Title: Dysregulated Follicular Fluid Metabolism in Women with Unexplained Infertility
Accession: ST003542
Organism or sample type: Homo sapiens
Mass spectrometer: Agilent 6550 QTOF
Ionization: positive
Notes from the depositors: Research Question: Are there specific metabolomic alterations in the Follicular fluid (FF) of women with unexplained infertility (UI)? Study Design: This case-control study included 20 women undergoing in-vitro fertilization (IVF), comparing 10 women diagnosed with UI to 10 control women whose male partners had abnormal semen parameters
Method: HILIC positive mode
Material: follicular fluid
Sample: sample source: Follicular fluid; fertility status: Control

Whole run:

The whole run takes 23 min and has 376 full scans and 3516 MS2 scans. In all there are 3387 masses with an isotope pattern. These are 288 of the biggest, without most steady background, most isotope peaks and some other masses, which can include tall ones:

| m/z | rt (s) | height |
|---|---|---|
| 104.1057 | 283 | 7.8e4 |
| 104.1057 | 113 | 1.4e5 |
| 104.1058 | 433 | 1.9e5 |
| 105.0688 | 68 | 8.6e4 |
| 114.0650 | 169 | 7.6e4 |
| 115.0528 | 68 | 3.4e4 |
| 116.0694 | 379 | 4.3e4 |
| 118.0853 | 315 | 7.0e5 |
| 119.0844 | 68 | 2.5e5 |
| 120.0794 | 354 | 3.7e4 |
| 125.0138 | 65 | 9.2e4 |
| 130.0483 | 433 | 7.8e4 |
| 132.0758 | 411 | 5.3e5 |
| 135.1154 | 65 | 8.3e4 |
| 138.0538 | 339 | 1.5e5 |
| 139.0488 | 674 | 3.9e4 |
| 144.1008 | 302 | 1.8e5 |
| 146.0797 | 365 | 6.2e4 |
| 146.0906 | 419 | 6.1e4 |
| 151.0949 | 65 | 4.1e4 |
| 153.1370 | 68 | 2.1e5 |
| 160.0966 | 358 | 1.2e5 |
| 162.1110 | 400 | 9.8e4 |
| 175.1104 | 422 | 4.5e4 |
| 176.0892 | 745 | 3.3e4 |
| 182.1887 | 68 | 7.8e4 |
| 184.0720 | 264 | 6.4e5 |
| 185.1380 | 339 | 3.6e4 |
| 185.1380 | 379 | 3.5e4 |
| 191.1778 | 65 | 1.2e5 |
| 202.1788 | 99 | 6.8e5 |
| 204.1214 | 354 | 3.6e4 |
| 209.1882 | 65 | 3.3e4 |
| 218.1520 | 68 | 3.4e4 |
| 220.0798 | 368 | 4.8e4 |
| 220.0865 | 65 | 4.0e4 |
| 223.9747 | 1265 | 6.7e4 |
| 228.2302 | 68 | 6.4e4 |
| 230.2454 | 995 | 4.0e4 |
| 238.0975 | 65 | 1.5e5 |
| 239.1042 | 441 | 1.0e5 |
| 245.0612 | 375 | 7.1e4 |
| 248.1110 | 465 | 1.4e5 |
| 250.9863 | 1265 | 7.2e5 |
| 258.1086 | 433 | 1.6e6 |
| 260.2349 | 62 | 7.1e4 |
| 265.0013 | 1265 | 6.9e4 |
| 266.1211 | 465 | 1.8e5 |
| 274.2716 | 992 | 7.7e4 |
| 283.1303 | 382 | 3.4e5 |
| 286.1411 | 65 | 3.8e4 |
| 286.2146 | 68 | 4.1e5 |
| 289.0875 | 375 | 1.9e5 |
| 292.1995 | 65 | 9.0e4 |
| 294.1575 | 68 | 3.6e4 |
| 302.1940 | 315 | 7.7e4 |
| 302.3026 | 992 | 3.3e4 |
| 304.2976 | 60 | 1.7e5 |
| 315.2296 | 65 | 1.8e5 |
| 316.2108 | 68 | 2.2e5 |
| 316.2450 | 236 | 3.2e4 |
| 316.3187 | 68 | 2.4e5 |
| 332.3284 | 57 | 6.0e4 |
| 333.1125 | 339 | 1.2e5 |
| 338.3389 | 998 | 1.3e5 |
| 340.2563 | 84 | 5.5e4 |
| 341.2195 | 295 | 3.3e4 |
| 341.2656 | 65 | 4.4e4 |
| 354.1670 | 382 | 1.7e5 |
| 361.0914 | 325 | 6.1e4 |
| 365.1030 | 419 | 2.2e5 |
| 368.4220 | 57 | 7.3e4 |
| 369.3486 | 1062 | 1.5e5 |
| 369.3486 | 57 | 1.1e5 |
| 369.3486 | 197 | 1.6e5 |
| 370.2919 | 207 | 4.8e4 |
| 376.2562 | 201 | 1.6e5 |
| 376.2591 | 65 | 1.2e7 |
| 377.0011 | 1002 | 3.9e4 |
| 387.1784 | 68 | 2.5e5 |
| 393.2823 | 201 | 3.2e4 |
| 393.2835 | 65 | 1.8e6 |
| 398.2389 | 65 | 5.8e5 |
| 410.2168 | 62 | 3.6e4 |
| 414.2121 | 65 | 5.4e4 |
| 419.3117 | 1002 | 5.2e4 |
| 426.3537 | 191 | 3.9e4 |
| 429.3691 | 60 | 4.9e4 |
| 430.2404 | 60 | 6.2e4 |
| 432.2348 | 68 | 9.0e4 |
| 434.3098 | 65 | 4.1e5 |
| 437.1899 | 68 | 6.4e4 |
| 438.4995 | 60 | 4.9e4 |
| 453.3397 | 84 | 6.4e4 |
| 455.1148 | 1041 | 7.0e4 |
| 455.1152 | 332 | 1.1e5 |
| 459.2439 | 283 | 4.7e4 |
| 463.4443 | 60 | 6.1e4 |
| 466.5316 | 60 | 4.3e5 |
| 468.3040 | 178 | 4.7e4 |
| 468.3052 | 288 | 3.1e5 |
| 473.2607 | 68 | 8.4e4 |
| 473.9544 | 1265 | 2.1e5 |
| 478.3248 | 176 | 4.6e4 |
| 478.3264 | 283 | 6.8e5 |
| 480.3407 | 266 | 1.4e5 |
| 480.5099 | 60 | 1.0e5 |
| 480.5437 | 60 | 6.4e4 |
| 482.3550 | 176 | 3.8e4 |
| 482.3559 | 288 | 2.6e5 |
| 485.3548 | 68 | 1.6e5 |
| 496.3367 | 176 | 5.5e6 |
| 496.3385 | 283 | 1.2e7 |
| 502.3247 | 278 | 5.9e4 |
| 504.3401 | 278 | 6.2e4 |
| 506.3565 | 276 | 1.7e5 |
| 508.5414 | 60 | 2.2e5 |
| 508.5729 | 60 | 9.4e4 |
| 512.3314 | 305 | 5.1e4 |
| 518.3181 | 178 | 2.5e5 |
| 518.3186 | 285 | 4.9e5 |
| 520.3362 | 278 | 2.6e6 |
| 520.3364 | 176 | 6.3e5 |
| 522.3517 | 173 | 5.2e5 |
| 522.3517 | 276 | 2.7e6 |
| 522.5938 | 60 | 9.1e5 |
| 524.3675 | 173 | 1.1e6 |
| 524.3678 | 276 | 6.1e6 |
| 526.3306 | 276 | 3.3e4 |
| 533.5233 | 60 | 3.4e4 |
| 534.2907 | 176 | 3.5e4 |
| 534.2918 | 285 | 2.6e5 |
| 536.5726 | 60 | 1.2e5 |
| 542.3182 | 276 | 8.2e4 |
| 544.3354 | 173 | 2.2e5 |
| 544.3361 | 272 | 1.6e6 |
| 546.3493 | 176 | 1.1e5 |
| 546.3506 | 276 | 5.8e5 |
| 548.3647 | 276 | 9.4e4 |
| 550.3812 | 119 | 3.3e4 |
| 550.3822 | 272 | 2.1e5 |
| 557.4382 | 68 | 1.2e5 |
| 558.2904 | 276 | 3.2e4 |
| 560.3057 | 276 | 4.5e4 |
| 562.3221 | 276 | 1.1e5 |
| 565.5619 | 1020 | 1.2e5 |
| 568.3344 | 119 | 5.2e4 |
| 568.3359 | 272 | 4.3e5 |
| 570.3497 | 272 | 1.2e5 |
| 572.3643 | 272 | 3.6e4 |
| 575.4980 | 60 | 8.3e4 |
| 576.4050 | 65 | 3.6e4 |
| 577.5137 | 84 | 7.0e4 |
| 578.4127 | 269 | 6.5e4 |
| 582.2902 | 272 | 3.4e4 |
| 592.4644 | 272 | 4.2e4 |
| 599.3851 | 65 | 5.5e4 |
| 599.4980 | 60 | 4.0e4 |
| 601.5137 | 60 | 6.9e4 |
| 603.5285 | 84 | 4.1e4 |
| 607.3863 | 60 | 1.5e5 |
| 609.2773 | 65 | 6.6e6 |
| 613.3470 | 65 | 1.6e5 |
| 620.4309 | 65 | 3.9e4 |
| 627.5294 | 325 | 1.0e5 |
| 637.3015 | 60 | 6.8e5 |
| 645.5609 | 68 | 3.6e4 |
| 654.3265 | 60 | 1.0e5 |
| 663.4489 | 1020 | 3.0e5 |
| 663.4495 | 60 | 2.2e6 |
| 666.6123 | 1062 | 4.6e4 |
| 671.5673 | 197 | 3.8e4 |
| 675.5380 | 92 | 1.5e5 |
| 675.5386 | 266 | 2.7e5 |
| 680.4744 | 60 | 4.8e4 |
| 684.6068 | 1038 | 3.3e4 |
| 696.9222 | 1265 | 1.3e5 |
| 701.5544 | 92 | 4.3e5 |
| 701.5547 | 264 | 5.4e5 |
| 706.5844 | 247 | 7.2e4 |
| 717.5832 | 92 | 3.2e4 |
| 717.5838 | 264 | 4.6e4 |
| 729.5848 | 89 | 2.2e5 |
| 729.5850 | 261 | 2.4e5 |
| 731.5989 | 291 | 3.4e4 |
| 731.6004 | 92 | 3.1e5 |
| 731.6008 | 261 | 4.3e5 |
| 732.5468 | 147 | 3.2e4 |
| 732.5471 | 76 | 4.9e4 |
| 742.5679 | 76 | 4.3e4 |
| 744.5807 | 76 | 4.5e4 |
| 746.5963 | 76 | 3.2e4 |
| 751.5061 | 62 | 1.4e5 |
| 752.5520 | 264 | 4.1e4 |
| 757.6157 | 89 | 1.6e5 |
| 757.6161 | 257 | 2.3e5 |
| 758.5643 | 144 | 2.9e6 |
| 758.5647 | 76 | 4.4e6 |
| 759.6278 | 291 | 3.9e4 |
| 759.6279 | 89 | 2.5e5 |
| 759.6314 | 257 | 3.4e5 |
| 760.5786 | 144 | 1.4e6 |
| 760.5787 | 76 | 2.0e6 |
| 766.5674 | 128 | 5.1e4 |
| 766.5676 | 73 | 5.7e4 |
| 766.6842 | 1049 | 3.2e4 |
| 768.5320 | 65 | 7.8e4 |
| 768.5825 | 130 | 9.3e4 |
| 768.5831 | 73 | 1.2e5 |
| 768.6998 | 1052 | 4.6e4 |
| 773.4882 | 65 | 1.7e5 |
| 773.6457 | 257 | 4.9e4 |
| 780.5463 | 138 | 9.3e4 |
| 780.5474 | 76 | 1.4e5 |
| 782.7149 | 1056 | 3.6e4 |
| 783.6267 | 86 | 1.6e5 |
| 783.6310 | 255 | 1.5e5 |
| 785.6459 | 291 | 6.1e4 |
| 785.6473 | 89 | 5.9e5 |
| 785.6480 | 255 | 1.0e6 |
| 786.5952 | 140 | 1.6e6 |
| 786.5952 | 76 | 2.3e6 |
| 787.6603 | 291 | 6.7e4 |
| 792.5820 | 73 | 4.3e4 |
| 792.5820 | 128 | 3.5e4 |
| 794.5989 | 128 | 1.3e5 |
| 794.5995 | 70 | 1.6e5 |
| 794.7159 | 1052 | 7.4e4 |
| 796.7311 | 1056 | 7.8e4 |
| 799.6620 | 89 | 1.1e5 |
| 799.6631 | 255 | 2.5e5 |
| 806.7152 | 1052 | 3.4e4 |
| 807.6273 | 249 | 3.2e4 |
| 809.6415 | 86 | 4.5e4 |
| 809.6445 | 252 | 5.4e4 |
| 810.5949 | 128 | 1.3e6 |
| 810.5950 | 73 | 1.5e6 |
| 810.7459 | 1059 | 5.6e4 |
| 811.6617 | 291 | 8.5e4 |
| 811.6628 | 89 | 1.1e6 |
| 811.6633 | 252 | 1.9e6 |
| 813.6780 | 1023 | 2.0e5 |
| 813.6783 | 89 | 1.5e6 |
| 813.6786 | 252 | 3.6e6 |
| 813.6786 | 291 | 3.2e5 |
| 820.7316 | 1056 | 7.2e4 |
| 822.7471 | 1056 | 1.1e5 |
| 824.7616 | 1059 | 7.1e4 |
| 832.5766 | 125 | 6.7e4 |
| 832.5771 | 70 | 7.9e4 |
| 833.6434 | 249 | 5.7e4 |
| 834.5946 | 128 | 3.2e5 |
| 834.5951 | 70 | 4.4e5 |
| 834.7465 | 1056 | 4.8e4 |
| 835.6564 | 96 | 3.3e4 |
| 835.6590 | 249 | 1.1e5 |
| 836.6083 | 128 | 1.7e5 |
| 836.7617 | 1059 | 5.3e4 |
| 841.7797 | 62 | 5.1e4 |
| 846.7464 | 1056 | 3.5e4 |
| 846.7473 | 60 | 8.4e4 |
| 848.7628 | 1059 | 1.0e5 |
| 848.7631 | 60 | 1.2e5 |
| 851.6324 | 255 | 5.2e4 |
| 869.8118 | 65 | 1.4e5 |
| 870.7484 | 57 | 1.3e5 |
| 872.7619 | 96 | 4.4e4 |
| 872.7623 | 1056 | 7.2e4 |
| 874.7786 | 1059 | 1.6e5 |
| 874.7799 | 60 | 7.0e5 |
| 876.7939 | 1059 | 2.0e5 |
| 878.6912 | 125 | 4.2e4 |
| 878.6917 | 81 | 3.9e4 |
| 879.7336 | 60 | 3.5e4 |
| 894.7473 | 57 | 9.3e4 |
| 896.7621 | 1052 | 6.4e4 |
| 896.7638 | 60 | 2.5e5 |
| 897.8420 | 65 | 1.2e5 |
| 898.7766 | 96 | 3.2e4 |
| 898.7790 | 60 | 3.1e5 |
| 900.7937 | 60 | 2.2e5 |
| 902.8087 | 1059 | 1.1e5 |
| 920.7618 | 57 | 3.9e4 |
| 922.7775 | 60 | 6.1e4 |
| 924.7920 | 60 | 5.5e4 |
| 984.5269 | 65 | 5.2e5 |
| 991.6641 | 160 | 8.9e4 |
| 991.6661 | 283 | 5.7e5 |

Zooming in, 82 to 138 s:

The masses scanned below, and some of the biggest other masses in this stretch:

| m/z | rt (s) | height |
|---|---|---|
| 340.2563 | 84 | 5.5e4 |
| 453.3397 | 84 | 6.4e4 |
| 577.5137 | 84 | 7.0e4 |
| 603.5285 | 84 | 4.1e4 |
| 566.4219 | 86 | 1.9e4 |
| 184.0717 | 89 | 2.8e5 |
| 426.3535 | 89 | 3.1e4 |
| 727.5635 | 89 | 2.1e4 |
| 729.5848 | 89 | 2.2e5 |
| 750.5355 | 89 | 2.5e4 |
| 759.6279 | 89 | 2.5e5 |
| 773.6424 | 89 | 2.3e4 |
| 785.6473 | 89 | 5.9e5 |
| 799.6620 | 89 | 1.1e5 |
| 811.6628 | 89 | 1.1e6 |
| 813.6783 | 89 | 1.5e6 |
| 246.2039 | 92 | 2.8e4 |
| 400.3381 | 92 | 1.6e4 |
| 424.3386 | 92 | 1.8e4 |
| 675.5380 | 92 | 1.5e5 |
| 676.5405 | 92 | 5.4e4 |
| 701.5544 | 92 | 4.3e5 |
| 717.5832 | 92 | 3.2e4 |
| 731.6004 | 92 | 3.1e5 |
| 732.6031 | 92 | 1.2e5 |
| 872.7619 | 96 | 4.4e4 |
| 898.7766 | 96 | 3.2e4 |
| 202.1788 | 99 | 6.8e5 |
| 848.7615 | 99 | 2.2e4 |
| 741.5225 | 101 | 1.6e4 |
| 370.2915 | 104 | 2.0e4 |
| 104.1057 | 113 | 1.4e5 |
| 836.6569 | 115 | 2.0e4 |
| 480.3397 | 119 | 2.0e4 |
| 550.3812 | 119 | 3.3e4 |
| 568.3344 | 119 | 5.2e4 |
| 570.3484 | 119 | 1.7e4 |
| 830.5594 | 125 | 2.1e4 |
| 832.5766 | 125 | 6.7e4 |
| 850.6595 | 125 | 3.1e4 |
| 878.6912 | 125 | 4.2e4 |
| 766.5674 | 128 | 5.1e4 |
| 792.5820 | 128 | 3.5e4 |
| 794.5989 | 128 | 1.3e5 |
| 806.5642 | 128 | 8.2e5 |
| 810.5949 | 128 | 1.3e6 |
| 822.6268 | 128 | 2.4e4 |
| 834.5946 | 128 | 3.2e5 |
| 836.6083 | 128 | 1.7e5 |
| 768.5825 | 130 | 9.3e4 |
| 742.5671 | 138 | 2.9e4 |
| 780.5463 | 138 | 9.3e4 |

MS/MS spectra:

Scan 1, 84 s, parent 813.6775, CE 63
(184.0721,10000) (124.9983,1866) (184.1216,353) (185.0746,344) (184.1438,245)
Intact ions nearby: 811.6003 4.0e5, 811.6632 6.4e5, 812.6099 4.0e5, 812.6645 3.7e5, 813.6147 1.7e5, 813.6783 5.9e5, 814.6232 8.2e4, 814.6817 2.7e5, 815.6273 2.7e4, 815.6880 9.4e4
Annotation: Level 3: SM 42:2;O2 | C47H93N2O6P | [M+H]+.
Peak assignments: 124.9983 C2H6O4P+ | 184.0721 C5H15NO4P+

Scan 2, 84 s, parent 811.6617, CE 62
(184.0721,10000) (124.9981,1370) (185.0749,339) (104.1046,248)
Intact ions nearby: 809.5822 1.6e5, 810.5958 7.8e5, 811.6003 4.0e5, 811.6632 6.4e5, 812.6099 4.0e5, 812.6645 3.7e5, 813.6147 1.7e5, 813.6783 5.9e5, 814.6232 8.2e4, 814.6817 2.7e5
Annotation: Lipid: SM 42:3;O2 (C47H91N2O6P, [M+H]+). Sum composition; the individual chains are not resolved.
Peak assignments: 124.9981 C2H6O4P+ | 184.0721 C5H15NO4P+

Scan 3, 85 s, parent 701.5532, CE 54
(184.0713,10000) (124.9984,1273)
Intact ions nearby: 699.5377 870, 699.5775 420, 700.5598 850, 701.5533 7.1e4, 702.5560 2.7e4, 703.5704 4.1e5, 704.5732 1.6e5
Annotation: [M+H]+ of SM 34:2;O2, C39H77N2O6P (rule-based lipid annotation).
Peak assignments: 124.9984 C2H6O4P+ | 184.0713 C5H15NO4P+

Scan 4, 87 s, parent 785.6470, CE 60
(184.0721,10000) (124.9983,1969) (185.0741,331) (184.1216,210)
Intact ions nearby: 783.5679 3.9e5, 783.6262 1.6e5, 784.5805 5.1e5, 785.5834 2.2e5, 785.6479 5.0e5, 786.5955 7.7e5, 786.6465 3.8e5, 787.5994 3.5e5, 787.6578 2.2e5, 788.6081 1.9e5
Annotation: [M+H]+ of SM 40:2;O2, C45H89N2O6P (rule-based lipid annotation). Only the total of carbons and double bonds is known.
Peak assignments: 124.9983 C2H6O4P+ | 184.0721 C5H15NO4P+

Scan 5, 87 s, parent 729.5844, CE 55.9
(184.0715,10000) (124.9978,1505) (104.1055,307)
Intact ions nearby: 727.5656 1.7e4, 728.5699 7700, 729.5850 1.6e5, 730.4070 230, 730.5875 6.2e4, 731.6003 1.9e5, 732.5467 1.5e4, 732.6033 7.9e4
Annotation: sphingomyelin; SM 36:2;O2; C41H81N2O6P; [M+H]+.
Peak assignments: 184.0715 C5H15NO4P+

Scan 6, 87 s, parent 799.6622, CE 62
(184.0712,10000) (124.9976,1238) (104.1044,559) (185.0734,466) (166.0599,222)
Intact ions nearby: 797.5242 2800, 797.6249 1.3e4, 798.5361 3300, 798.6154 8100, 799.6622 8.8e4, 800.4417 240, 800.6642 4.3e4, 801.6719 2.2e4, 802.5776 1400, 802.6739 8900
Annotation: sphingomyelin; SM 41:2;O2; C46H91N2O6P; [M+H]+.
Peak assignments: 124.9976 C4HN2O3+ | 184.0712 C5H15NO4P+

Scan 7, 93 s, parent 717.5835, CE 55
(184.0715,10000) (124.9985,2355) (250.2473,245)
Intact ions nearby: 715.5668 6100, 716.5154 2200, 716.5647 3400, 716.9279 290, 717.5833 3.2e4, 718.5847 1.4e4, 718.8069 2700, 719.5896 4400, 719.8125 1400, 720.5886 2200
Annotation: sphingomyelin; SM 35:1;O2; C40H81N2O6P; [M+H]+. Only the total of carbons and double bonds is known.
Peak assignments: 124.9985 C2H6O4P+ | 184.0715 C5H15NO4P+

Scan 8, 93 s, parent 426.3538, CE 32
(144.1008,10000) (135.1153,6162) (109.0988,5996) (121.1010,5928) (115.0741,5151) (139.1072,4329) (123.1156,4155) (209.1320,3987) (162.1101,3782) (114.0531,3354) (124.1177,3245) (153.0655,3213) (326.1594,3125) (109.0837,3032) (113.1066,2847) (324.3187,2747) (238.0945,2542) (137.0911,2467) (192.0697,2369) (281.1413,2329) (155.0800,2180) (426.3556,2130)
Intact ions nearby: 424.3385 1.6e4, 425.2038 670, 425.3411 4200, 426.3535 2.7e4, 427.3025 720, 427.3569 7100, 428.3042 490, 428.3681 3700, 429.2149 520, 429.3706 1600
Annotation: Ion formula probably C25H48NO4+. This scan alone may not settle the call.

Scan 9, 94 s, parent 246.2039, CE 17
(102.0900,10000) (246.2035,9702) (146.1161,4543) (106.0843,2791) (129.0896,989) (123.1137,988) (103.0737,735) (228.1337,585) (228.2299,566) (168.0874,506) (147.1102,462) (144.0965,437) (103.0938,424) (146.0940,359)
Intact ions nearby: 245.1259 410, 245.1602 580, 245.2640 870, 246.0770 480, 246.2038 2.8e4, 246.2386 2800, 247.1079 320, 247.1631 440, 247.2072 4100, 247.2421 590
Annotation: Tentative formulas, best first: C13H28NO3+ 0.80. The first would be C13H27NO3 as [M+H]+. Assuming C13H28NO3+: assigned ions: 146.1161 C7H16NO2+, 129.0896 C7H13O2+, 106.0843 C4H12NO2+, 103.0737 C5H11O2+, 102.0900 C5H12NO+.

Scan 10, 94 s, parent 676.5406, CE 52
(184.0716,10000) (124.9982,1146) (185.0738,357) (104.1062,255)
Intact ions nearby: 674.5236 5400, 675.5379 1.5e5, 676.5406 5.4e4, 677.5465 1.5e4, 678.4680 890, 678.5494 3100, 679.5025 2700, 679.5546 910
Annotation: Probably SM 32:1;O2, C37H75N2O6P, as [M+H]+. What was isolated is the M+1 isotope of that ion.

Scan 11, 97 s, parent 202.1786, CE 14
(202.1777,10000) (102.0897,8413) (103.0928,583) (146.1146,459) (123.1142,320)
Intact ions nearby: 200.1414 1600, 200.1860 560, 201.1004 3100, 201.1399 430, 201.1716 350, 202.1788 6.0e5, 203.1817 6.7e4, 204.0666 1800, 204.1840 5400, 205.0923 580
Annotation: [M+H]+ of C11H23NO2, probably 4-Hydroxy-1-(2-hydroxyethyl)-2,2,6,6-tetramethylpiperidine, CC1(C)CC(O)CC(C)(C)N1CCO. Class: Piperidines.
Possible structures for C11H23NO2 [M+H]+ (probability): 4-Hydroxy-1-(2-hydroxyethyl)-2,2,6,6-tetramethylpiperidine, CC1(C)CC(O)CC(C)(C)N1CCO (71%) | 1-(2-hydroxyethyl)-2,2,5,6-tetramethylpiperidin-4-ol, CC1C(O)CC(C)(C)N(CCO)C1C (3%) | something else (26%)
Peak assignments: 102.0897 C5H12NO+ (C6H12O lost) | 202.1777 C11H24NO2+ (precursor)

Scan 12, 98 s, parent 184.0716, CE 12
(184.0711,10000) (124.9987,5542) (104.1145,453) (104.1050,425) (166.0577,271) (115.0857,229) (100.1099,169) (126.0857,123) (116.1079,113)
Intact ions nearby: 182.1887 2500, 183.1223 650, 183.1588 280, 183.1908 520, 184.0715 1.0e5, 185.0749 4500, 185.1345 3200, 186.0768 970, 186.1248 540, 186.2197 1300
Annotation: This mass peaks at the same time as that of scan 1, which has this ion among its fragments, so it may be a piece broken off in the ion source. Without that clue: Ion formula C5H15NO4P+; adduct and structure open. This scan alone may not settle the call.
Peak assignments: 104.1050 C5H14NO+ (HPO3 lost) | 124.9987 C2H6O4P+ (C3H9N lost) | 184.0711 C5H15NO4P+ (precursor)

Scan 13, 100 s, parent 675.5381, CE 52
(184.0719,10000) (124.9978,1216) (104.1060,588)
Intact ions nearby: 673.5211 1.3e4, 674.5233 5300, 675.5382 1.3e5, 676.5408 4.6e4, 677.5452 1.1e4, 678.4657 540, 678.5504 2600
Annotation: Lipid: SM 32:1;O2 (C37H75N2O6P, [M+H]+).
Peak assignments: 104.1060 C5H14NO+ | 184.0719 C5H15NO4P+

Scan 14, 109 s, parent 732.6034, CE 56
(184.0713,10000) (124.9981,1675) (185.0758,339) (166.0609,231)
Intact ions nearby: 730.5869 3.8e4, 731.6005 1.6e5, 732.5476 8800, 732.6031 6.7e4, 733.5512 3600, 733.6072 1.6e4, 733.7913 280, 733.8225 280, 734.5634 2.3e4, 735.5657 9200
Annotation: Ion formula C41H84N2O6P+; adduct and structure open. Class: Sphingolipids. What was isolated is the M+1 isotope of that ion.

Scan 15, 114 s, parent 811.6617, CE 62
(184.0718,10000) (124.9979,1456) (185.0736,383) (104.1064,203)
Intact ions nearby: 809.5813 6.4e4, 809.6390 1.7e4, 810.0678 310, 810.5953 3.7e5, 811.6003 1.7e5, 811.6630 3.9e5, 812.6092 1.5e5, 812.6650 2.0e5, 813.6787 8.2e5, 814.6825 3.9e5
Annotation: Fragments are those of a sphingomyelin. Mass fits SM 42:3;O2, C47H91N2O6P, as [M+H]+.
Peak assignments: 184.0718 C5H15NO4P+

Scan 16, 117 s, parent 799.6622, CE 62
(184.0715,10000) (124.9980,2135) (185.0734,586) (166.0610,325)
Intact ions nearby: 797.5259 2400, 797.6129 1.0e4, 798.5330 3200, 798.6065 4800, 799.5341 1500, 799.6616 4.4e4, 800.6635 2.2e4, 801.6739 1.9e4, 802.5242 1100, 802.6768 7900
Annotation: sphingomyelin; SM 41:2;O2; C46H91N2O6P; [M+H]+.
Peak assignments: 184.0715 C5H15NO4P+

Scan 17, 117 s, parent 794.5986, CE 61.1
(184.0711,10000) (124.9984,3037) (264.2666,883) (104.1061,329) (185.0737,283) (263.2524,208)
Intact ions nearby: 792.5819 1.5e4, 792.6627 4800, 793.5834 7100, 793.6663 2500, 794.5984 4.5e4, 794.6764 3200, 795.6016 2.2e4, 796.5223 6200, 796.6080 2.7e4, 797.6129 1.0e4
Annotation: Lipid: PC O-38:5 (C46H84NO7P, [M+H]+). Only the total of carbons and double bonds is known.
Peak assignments: 124.9984 C2H6O4P+ | 184.0711 C5H15NO4P+ | 264.2666 C18H34N+

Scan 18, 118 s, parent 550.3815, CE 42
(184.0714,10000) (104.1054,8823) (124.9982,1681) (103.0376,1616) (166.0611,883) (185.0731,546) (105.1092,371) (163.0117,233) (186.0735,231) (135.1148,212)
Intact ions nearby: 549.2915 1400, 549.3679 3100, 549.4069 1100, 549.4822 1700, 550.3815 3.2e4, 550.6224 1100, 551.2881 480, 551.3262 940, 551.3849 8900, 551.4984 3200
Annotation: Lipid: LPC 20:1 (C28H56NO7P, [M+H]+). Double-bond position and branching are not determined.
Peak assignments: 103.0376 C4H7O3+ | 104.1054 C5H14NO+ | 124.9982 C2H6O4P+ | 166.0611 C5H13NO3P+ | 184.0714 C5H15NO4P+

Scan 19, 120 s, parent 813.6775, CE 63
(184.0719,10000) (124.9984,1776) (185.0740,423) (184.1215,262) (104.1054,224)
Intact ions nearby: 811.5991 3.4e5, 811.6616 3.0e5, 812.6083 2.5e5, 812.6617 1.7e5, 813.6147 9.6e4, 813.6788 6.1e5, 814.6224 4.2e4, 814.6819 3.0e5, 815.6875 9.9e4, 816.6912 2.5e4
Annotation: sphingomyelin; SM 42:2;O2; C47H93N2O6P; [M+H]+.
Peak assignments: 124.9984 C2H6O4P+ | 184.0719 C5H15NO4P+

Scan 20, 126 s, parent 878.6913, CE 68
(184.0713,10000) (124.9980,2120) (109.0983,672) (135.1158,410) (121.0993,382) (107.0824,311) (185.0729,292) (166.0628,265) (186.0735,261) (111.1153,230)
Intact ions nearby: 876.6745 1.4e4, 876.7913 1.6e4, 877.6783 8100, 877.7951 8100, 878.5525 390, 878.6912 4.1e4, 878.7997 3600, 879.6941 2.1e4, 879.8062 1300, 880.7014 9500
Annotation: ether phosphatidylcholine; PC O-44:5; C52H96NO7P; [M+H]+.
Peak assignments: 124.9980 C2H6O4P+ | 135.1158 C10H15+ | 184.0713 C5H15NO4P+

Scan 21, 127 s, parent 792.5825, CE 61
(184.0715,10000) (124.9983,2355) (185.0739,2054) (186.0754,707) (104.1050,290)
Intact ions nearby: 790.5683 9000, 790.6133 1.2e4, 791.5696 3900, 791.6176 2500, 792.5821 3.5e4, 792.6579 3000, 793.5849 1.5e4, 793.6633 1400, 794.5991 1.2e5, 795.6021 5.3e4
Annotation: [M+H]+ of PC O-38:6, C46H82NO7P (rule-based lipid annotation). Sum composition; the individual chains are not resolved.
Peak assignments: 124.9983 C2H6O4P+ | 184.0715 C5H15NO4P+

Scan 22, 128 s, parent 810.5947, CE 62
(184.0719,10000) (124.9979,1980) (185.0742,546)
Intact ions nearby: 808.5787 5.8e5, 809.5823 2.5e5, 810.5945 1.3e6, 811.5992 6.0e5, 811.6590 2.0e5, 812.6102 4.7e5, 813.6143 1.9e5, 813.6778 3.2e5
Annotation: PC 38:4, C46H84NO8P, [M+H]+; phosphatidylcholine by its class-specific fragments. Only the total of carbons and double bonds is known.
Peak assignments: 124.9979 C2H6O4P+ | 184.0719 C5H15NO4P+

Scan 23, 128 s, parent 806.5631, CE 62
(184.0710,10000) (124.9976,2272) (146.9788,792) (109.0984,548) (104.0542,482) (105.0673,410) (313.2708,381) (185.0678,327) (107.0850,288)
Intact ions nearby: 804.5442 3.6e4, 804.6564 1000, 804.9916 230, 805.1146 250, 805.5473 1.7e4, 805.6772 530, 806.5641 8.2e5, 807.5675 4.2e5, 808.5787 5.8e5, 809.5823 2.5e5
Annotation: Ion C46H81NO8P+, likely [M+H]+ of C46H80NO8P; structure open. Class: Glycerophospholipids.
Peak assignments: 184.0710 C5H15NO4P+

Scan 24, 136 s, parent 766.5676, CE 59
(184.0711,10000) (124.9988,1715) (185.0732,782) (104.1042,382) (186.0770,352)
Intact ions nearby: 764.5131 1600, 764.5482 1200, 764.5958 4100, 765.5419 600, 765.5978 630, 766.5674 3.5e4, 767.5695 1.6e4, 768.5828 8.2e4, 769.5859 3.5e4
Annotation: Lipid: PC O-36:5 (C44H80NO7P, [M+H]+).
Peak assignments: 124.9988 C2H6O4P+ | 184.0711 C5H15NO4P+

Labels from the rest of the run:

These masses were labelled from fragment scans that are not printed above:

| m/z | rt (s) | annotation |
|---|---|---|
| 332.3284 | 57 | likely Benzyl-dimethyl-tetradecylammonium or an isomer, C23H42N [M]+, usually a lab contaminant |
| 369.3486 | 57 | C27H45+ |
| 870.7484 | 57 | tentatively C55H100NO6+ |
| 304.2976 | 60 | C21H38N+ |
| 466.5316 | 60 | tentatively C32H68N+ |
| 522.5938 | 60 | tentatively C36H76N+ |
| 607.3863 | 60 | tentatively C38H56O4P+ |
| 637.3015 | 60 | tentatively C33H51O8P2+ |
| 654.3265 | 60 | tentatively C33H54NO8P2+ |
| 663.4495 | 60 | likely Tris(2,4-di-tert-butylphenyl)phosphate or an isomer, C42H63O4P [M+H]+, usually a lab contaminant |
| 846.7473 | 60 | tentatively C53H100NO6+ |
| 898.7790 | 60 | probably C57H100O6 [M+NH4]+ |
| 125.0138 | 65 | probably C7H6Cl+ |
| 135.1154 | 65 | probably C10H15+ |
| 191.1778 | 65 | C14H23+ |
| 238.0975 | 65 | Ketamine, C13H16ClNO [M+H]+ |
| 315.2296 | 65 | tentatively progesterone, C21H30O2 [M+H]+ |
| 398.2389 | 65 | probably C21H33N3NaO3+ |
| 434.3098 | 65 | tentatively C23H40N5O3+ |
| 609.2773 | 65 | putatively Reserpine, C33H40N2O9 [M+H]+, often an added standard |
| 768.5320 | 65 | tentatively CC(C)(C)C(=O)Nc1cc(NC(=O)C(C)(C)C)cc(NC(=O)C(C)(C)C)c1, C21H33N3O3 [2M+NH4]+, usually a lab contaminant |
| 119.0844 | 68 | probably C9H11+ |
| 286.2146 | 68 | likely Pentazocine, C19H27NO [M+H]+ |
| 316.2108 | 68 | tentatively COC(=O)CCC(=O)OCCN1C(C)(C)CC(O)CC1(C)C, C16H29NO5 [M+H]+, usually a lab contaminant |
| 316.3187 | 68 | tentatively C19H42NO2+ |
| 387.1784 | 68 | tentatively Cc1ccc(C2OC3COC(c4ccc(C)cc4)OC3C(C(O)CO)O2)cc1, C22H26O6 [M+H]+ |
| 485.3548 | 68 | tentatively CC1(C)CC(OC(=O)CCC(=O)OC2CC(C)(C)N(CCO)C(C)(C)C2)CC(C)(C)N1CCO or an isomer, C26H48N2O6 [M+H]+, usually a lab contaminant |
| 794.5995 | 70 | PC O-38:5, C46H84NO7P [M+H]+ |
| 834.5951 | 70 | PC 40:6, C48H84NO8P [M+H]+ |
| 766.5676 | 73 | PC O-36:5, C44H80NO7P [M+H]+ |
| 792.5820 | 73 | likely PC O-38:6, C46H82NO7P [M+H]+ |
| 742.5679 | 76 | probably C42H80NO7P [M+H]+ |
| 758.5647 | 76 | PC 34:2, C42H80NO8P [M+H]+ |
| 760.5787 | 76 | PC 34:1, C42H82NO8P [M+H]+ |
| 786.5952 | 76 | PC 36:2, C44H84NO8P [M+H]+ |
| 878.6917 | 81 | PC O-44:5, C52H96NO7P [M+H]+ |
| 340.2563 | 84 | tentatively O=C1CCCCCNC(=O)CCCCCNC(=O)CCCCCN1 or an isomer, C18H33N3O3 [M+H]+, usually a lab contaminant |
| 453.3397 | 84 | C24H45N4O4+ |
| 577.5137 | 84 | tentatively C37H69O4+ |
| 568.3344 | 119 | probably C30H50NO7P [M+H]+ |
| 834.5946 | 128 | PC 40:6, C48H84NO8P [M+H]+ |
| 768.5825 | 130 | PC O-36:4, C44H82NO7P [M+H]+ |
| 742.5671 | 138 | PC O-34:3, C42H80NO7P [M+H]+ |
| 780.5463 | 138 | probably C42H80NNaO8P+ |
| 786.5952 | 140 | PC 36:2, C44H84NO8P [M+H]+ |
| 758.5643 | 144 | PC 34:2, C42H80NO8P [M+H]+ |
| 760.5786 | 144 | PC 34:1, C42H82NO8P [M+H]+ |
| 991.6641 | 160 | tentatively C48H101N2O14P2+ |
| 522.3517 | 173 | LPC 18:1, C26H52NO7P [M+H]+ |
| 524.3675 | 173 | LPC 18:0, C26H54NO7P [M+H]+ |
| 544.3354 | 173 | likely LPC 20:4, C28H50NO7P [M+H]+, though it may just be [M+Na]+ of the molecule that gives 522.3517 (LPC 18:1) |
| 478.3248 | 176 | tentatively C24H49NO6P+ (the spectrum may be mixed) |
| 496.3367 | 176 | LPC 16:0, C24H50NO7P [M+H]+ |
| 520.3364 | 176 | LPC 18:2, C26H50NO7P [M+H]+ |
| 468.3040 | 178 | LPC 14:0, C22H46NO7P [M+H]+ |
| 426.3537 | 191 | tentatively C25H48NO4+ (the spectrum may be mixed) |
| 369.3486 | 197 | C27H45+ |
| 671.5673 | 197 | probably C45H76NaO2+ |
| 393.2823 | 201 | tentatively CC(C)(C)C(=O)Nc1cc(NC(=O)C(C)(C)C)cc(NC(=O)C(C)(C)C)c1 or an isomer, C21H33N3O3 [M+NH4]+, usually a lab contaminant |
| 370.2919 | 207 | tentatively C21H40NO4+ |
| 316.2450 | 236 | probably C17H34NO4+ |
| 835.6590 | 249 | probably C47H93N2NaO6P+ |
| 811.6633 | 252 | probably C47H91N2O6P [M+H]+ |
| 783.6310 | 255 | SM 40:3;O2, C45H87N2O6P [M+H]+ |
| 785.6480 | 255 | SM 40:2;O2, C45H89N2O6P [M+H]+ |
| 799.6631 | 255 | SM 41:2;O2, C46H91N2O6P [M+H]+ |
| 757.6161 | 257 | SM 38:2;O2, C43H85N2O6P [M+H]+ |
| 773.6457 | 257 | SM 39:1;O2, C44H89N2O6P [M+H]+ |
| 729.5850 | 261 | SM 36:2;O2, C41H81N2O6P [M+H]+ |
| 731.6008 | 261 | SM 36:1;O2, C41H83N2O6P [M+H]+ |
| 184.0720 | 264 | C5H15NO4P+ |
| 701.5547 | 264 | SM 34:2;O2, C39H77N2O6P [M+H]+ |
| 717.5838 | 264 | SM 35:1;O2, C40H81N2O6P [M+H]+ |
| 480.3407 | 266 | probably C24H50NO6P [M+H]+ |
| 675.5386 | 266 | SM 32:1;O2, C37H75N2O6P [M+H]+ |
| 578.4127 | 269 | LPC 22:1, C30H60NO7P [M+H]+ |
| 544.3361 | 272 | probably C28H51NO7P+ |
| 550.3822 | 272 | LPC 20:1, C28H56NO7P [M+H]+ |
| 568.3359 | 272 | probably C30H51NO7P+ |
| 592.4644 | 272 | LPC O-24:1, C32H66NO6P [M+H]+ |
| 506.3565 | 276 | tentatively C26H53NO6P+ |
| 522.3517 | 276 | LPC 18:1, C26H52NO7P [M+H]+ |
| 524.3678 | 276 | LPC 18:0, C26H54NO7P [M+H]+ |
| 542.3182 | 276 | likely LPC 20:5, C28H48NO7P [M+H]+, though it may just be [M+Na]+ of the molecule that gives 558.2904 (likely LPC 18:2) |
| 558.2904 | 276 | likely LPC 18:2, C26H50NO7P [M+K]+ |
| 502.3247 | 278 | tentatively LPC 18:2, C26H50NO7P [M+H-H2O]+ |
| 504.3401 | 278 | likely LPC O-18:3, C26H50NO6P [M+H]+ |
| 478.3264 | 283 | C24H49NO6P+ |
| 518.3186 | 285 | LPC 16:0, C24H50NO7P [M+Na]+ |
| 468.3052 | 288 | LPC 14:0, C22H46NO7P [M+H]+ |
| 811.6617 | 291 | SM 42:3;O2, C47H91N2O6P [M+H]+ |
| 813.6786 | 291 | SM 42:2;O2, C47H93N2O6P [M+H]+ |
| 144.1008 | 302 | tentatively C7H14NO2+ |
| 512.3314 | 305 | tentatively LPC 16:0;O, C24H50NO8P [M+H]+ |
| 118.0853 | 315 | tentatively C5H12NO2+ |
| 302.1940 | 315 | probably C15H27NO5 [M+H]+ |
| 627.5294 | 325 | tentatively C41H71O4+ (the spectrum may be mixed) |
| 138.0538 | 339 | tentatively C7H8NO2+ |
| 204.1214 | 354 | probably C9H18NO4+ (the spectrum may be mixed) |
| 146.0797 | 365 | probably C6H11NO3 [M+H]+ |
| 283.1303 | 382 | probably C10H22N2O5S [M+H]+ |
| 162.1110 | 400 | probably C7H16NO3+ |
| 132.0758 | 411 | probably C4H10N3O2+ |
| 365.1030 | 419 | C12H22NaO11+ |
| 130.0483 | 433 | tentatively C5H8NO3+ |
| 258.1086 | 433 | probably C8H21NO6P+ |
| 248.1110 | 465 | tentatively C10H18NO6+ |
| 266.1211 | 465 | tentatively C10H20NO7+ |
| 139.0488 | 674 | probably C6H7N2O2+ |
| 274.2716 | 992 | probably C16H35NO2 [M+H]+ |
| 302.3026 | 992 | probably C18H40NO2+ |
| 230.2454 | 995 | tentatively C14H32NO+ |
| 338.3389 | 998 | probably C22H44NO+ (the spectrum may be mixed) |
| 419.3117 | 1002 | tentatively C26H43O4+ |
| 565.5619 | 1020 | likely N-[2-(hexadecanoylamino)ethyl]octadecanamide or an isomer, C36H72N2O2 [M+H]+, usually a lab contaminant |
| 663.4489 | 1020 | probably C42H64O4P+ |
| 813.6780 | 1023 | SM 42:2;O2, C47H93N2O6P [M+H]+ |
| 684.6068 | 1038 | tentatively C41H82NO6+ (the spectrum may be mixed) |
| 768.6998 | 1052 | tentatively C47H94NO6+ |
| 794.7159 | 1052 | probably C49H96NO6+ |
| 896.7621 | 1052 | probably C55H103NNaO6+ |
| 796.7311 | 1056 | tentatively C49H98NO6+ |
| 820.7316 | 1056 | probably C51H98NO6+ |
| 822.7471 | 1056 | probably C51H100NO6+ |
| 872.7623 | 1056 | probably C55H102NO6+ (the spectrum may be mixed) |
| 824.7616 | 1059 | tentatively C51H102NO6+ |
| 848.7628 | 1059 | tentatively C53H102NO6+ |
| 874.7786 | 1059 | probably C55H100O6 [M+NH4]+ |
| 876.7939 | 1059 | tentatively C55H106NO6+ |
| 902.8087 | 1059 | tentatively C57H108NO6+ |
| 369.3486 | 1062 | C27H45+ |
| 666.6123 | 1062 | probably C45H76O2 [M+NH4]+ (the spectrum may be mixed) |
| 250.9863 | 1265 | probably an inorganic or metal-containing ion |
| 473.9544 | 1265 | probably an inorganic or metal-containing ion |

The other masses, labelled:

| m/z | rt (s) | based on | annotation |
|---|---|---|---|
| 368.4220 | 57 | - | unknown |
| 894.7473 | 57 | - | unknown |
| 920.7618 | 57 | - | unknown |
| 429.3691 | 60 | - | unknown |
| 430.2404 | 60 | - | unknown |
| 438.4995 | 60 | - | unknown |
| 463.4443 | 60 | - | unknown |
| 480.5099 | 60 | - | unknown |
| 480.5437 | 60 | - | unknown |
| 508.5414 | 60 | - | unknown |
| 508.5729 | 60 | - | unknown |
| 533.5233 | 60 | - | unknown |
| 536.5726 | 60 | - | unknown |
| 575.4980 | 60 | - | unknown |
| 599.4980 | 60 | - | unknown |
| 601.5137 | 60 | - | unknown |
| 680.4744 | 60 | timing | probably [M+NH4]+ of the molecule that gives 663.4495 (likely Tris(2,4-di-tert-butylphenyl)phosphate or an isomer), usually a lab contaminant |
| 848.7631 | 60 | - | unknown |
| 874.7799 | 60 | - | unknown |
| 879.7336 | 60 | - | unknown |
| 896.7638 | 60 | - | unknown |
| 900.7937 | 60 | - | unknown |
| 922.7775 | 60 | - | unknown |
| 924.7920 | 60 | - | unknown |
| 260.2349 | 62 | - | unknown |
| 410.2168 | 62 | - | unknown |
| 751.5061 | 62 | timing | probably [2M+H]+ of the molecule that gives 398.2389 (C21H33N3O3) |
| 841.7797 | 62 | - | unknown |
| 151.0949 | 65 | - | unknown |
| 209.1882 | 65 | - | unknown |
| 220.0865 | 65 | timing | probably [M+H-H2O]+ of the molecule that gives 238.0975 (Ketamine) |
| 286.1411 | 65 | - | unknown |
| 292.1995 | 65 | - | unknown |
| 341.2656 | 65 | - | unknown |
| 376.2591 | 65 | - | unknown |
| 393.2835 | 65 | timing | probably [M+NH4]+ of the molecule that gives 768.5320 (C21H33N3O3), usually a lab contaminant |
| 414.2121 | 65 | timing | probably [M+K]+ of the molecule that gives 398.2389 (C21H33N3O3) |
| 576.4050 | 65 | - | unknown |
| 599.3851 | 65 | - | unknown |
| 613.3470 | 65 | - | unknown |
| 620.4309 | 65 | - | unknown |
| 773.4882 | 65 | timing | probably [2M+Na]+ of the molecule that gives 768.5320 (C21H33N3O3), usually a lab contaminant |
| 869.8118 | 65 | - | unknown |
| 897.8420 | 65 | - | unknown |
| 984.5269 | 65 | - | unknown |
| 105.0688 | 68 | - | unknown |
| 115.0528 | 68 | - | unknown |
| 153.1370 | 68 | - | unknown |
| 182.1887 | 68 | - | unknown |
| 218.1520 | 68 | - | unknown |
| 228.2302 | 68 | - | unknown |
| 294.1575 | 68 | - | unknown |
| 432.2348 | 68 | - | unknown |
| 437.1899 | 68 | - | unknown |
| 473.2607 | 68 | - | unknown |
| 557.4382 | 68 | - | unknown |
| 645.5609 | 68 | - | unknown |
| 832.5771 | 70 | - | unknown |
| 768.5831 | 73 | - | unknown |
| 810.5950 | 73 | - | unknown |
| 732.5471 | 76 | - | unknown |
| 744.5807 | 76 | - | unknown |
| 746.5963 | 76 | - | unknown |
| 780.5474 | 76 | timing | probably [M+Na]+ of the molecule that gives 758.5647 (PC 34:2) |
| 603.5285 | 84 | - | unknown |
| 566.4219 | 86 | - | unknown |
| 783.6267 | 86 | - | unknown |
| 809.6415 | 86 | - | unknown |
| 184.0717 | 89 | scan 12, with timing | C5H15NO4P+, probably an in-source fragment of the molecule that gives 813.6783 (SM 42:2;O2) |
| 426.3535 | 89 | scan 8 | tentatively C25H48NO4+ |
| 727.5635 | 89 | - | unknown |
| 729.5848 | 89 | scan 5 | SM 36:2;O2, C41H81N2O6P [M+H]+ |
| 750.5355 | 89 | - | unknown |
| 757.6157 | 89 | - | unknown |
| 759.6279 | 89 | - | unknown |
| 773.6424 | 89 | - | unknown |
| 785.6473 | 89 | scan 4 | SM 40:2;O2, C45H89N2O6P [M+H]+ |
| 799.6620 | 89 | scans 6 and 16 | SM 41:2;O2, C46H91N2O6P [M+H]+ |
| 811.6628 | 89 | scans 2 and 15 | SM 42:3;O2, C47H91N2O6P [M+H]+ |
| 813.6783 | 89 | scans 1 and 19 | SM 42:2;O2, C47H93N2O6P [M+H]+ |
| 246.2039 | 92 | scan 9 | unknown |
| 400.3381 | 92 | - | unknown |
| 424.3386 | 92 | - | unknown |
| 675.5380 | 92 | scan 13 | SM 32:1;O2, C37H75N2O6P [M+H]+ |
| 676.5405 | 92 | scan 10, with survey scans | probably an isotope peak of 675.5380 |
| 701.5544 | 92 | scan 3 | SM 34:2;O2, C39H77N2O6P [M+H]+ |
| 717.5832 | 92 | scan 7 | SM 35:1;O2, C40H81N2O6P [M+H]+ |
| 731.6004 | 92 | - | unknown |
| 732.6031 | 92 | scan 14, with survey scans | probably an isotope peak of 731.6004 |
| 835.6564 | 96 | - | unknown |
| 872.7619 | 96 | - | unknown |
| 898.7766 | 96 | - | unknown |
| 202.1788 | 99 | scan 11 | likely 4-Hydroxy-1-(2-hydroxyethyl)-2,2,6,6-tetramethylpiperidine, C11H23NO2 [M+H]+, usually a lab contaminant |
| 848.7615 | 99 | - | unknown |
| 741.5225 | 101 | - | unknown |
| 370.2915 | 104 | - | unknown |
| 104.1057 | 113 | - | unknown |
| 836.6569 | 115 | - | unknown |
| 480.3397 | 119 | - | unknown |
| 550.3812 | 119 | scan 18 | LPC 20:1, C28H56NO7P [M+H]+ |
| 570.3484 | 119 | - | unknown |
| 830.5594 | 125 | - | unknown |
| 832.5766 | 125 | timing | probably [M+Na]+ of the molecule that gives 810.5949 (PC 38:4) |
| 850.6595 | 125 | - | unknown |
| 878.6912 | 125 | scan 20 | PC O-44:5, C52H96NO7P [M+H]+ |
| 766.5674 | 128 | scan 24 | PC O-36:5, C44H80NO7P [M+H]+ |
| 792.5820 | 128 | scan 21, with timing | PC O-38:6, C46H82NO7P [M+H]+, though it may just be [M+H-H2O]+ of the molecule that gives 810.5949 (PC 38:4) |
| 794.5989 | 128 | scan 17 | PC O-38:5, C46H84NO7P [M+H]+ |
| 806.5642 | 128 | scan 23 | probably C46H80NO8P [M+H]+ |
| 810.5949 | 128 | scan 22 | PC 38:4, C46H84NO8P [M+H]+ |
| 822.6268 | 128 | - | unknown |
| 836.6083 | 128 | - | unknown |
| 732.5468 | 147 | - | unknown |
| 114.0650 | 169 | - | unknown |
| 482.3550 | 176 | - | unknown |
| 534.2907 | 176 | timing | probably [M+K]+ of the molecule that gives 496.3367 (LPC 16:0) |
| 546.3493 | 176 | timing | probably [M+Na]+ of the molecule that gives 524.3675 (LPC 18:0) |
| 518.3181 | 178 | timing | probably [M+Na]+ of the molecule that gives 496.3367 (LPC 16:0) |
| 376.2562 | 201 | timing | probably [M+H]+ of the molecule that gives 393.2823 (C21H33N3O3), usually a lab contaminant |
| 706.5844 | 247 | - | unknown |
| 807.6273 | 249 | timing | probably [M+Na]+ of the molecule that gives 785.6480 (SM 40:2;O2) |
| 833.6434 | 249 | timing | probably [M+Na]+ of the molecule that gives 811.6633 (C47H91N2O6P) |
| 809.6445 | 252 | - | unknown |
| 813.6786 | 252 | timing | probably [M+H]+ of the molecule that gives 835.6590 (C47H93N2O6P) |
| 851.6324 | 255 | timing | probably [M+K]+ of the molecule that gives 835.6590 (C47H93N2O6P) |
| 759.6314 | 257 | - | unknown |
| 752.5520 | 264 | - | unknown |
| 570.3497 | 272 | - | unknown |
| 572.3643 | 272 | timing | probably [M+Na]+ of the molecule that gives 550.3822 (LPC 20:1) |
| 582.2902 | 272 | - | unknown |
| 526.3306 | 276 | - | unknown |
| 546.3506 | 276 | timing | probably [M+Na]+ of the molecule that gives 524.3678 (LPC 18:0) |
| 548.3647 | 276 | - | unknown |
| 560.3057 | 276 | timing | probably [M+K]+ of the molecule that gives 522.3517 (LPC 18:1) |
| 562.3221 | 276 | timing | probably [M+K]+ of the molecule that gives 524.3678 (LPC 18:0) |
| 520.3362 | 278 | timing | probably [M+H]+ of the molecule that gives 558.2904 (likely LPC 18:2) |
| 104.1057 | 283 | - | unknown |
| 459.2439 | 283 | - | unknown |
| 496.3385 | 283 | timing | probably [M+H]+ of the molecule that gives 518.3186 (LPC 16:0) |
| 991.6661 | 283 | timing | probably [2M+H]+ of the molecule that gives 518.3186 (LPC 16:0) |
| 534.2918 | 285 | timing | probably [M+K]+ of the molecule that gives 518.3186 (LPC 16:0) |
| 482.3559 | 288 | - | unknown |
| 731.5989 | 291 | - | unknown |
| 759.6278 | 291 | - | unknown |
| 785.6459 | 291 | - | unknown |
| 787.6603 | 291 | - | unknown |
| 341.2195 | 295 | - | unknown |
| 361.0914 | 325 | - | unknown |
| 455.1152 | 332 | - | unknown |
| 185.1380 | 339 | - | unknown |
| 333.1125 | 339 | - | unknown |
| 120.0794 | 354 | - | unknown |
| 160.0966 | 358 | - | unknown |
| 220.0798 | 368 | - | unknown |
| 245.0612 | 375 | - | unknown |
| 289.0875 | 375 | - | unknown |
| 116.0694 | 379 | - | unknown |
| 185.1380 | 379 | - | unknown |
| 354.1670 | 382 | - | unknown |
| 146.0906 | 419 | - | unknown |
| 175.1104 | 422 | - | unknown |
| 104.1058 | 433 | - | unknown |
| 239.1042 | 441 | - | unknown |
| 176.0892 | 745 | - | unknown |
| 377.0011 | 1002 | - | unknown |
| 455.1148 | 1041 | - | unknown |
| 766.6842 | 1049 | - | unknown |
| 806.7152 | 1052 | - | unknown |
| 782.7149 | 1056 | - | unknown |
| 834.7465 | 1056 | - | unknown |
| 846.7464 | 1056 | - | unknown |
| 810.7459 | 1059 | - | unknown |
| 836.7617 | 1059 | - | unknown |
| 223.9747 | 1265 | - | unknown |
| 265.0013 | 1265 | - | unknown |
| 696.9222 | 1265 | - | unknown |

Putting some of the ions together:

- At 60 s, 2 masses probably come from one molecule, likely Tris(2,4-di-tert-butylphenyl)phosphate or an isomer (C42H63O4P), usually a lab contaminant: 663.4495 [M+H]+ and 680.4744 [M+NH4]+.
- At 65 s, 2 masses probably come from one molecule, Ketamine (C13H16ClNO): 238.0975 [M+H]+ and 220.0865 [M+H-H2O]+.
- At 65 s, 3 masses probably come from one molecule, tentatively CC(C)(C)C(=O)Nc1cc(NC(=O)C(C)(C)C)cc(NC(=O)C(C)(C)C)c1 (C21H33N3O3), usually a lab contaminant: 768.5320 [2M+NH4]+, 393.2835 [M+NH4]+ and 773.4882 [2M+Na]+.
- At 65 s, 3 masses probably come from one molecule, C21H33N3O3: 398.2389 [M+Na]+, 414.2121 [M+K]+ and 751.5061 [2M+H]+.
- At 76 s, 2 masses probably come from one molecule, PC 34:2 (C42H80NO8P): 758.5647 [M+H]+ and 780.5474 [M+Na]+.
- At 89 s, 2 masses probably come from one molecule, SM 42:2;O2 (C47H93N2O6P): 813.6783 [M+H]+ and 184.0717 fragment.
- At 128 s, 2 masses probably come from one molecule, PC 38:4 (C46H84NO8P): 810.5949 [M+H]+ and 832.5766 [M+Na]+.
- At 173 s, 2 masses probably come from one molecule, LPC 18:0 (C26H54NO7P): 524.3675 [M+H]+ and 546.3493 [M+Na]+.
- At 176 s, 3 masses probably come from one molecule, LPC 16:0 (C24H50NO7P): 496.3367 [M+H]+, 518.3181 [M+Na]+ and 534.2907 [M+K]+.
- At 201 s, 2 masses probably come from one molecule, tentatively CC(C)(C)C(=O)Nc1cc(NC(=O)C(C)(C)C)cc(NC(=O)C(C)(C)C)c1 or an isomer (C21H33N3O3), usually a lab contaminant: 393.2823 [M+NH4]+ and 376.2562 [M+H]+.
- At 249 s, 3 masses probably come from one molecule, C47H93N2O6P: 835.6590 [M+Na]+, 813.6786 [M+H]+ and 851.6324 [M+K]+.
- At 252 s, 2 masses probably come from one molecule, C47H91N2O6P: 811.6633 [M+H]+ and 833.6434 [M+Na]+.
- At 255 s, 2 masses probably come from one molecule, SM 40:2;O2 (C45H89N2O6P): 785.6480 [M+H]+ and 807.6273 [M+Na]+.
- At 272 s, 2 masses probably come from one molecule, LPC 20:1 (C28H56NO7P): 550.3822 [M+H]+ and 572.3643 [M+Na]+.
- At 276 s, 3 masses probably come from one molecule, LPC 18:0 (C26H54NO7P): 524.3678 [M+H]+, 546.3506 [M+Na]+ and 562.3221 [M+K]+.
- At 276 s, 2 masses probably come from one molecule, LPC 18:1 (C26H52NO7P): 522.3517 [M+H]+ and 560.3057 [M+K]+.
- At 276 s, 2 masses probably come from one molecule, likely LPC 18:2 (C26H50NO7P): 558.2904 [M+K]+ and 520.3362 [M+H]+.
- At 285 s, 4 masses probably come from one molecule, LPC 16:0 (C24H50NO7P): 518.3186 [M+Na]+, 496.3385 [M+H]+, 534.2918 [M+K]+ and 991.6661 [2M+H]+.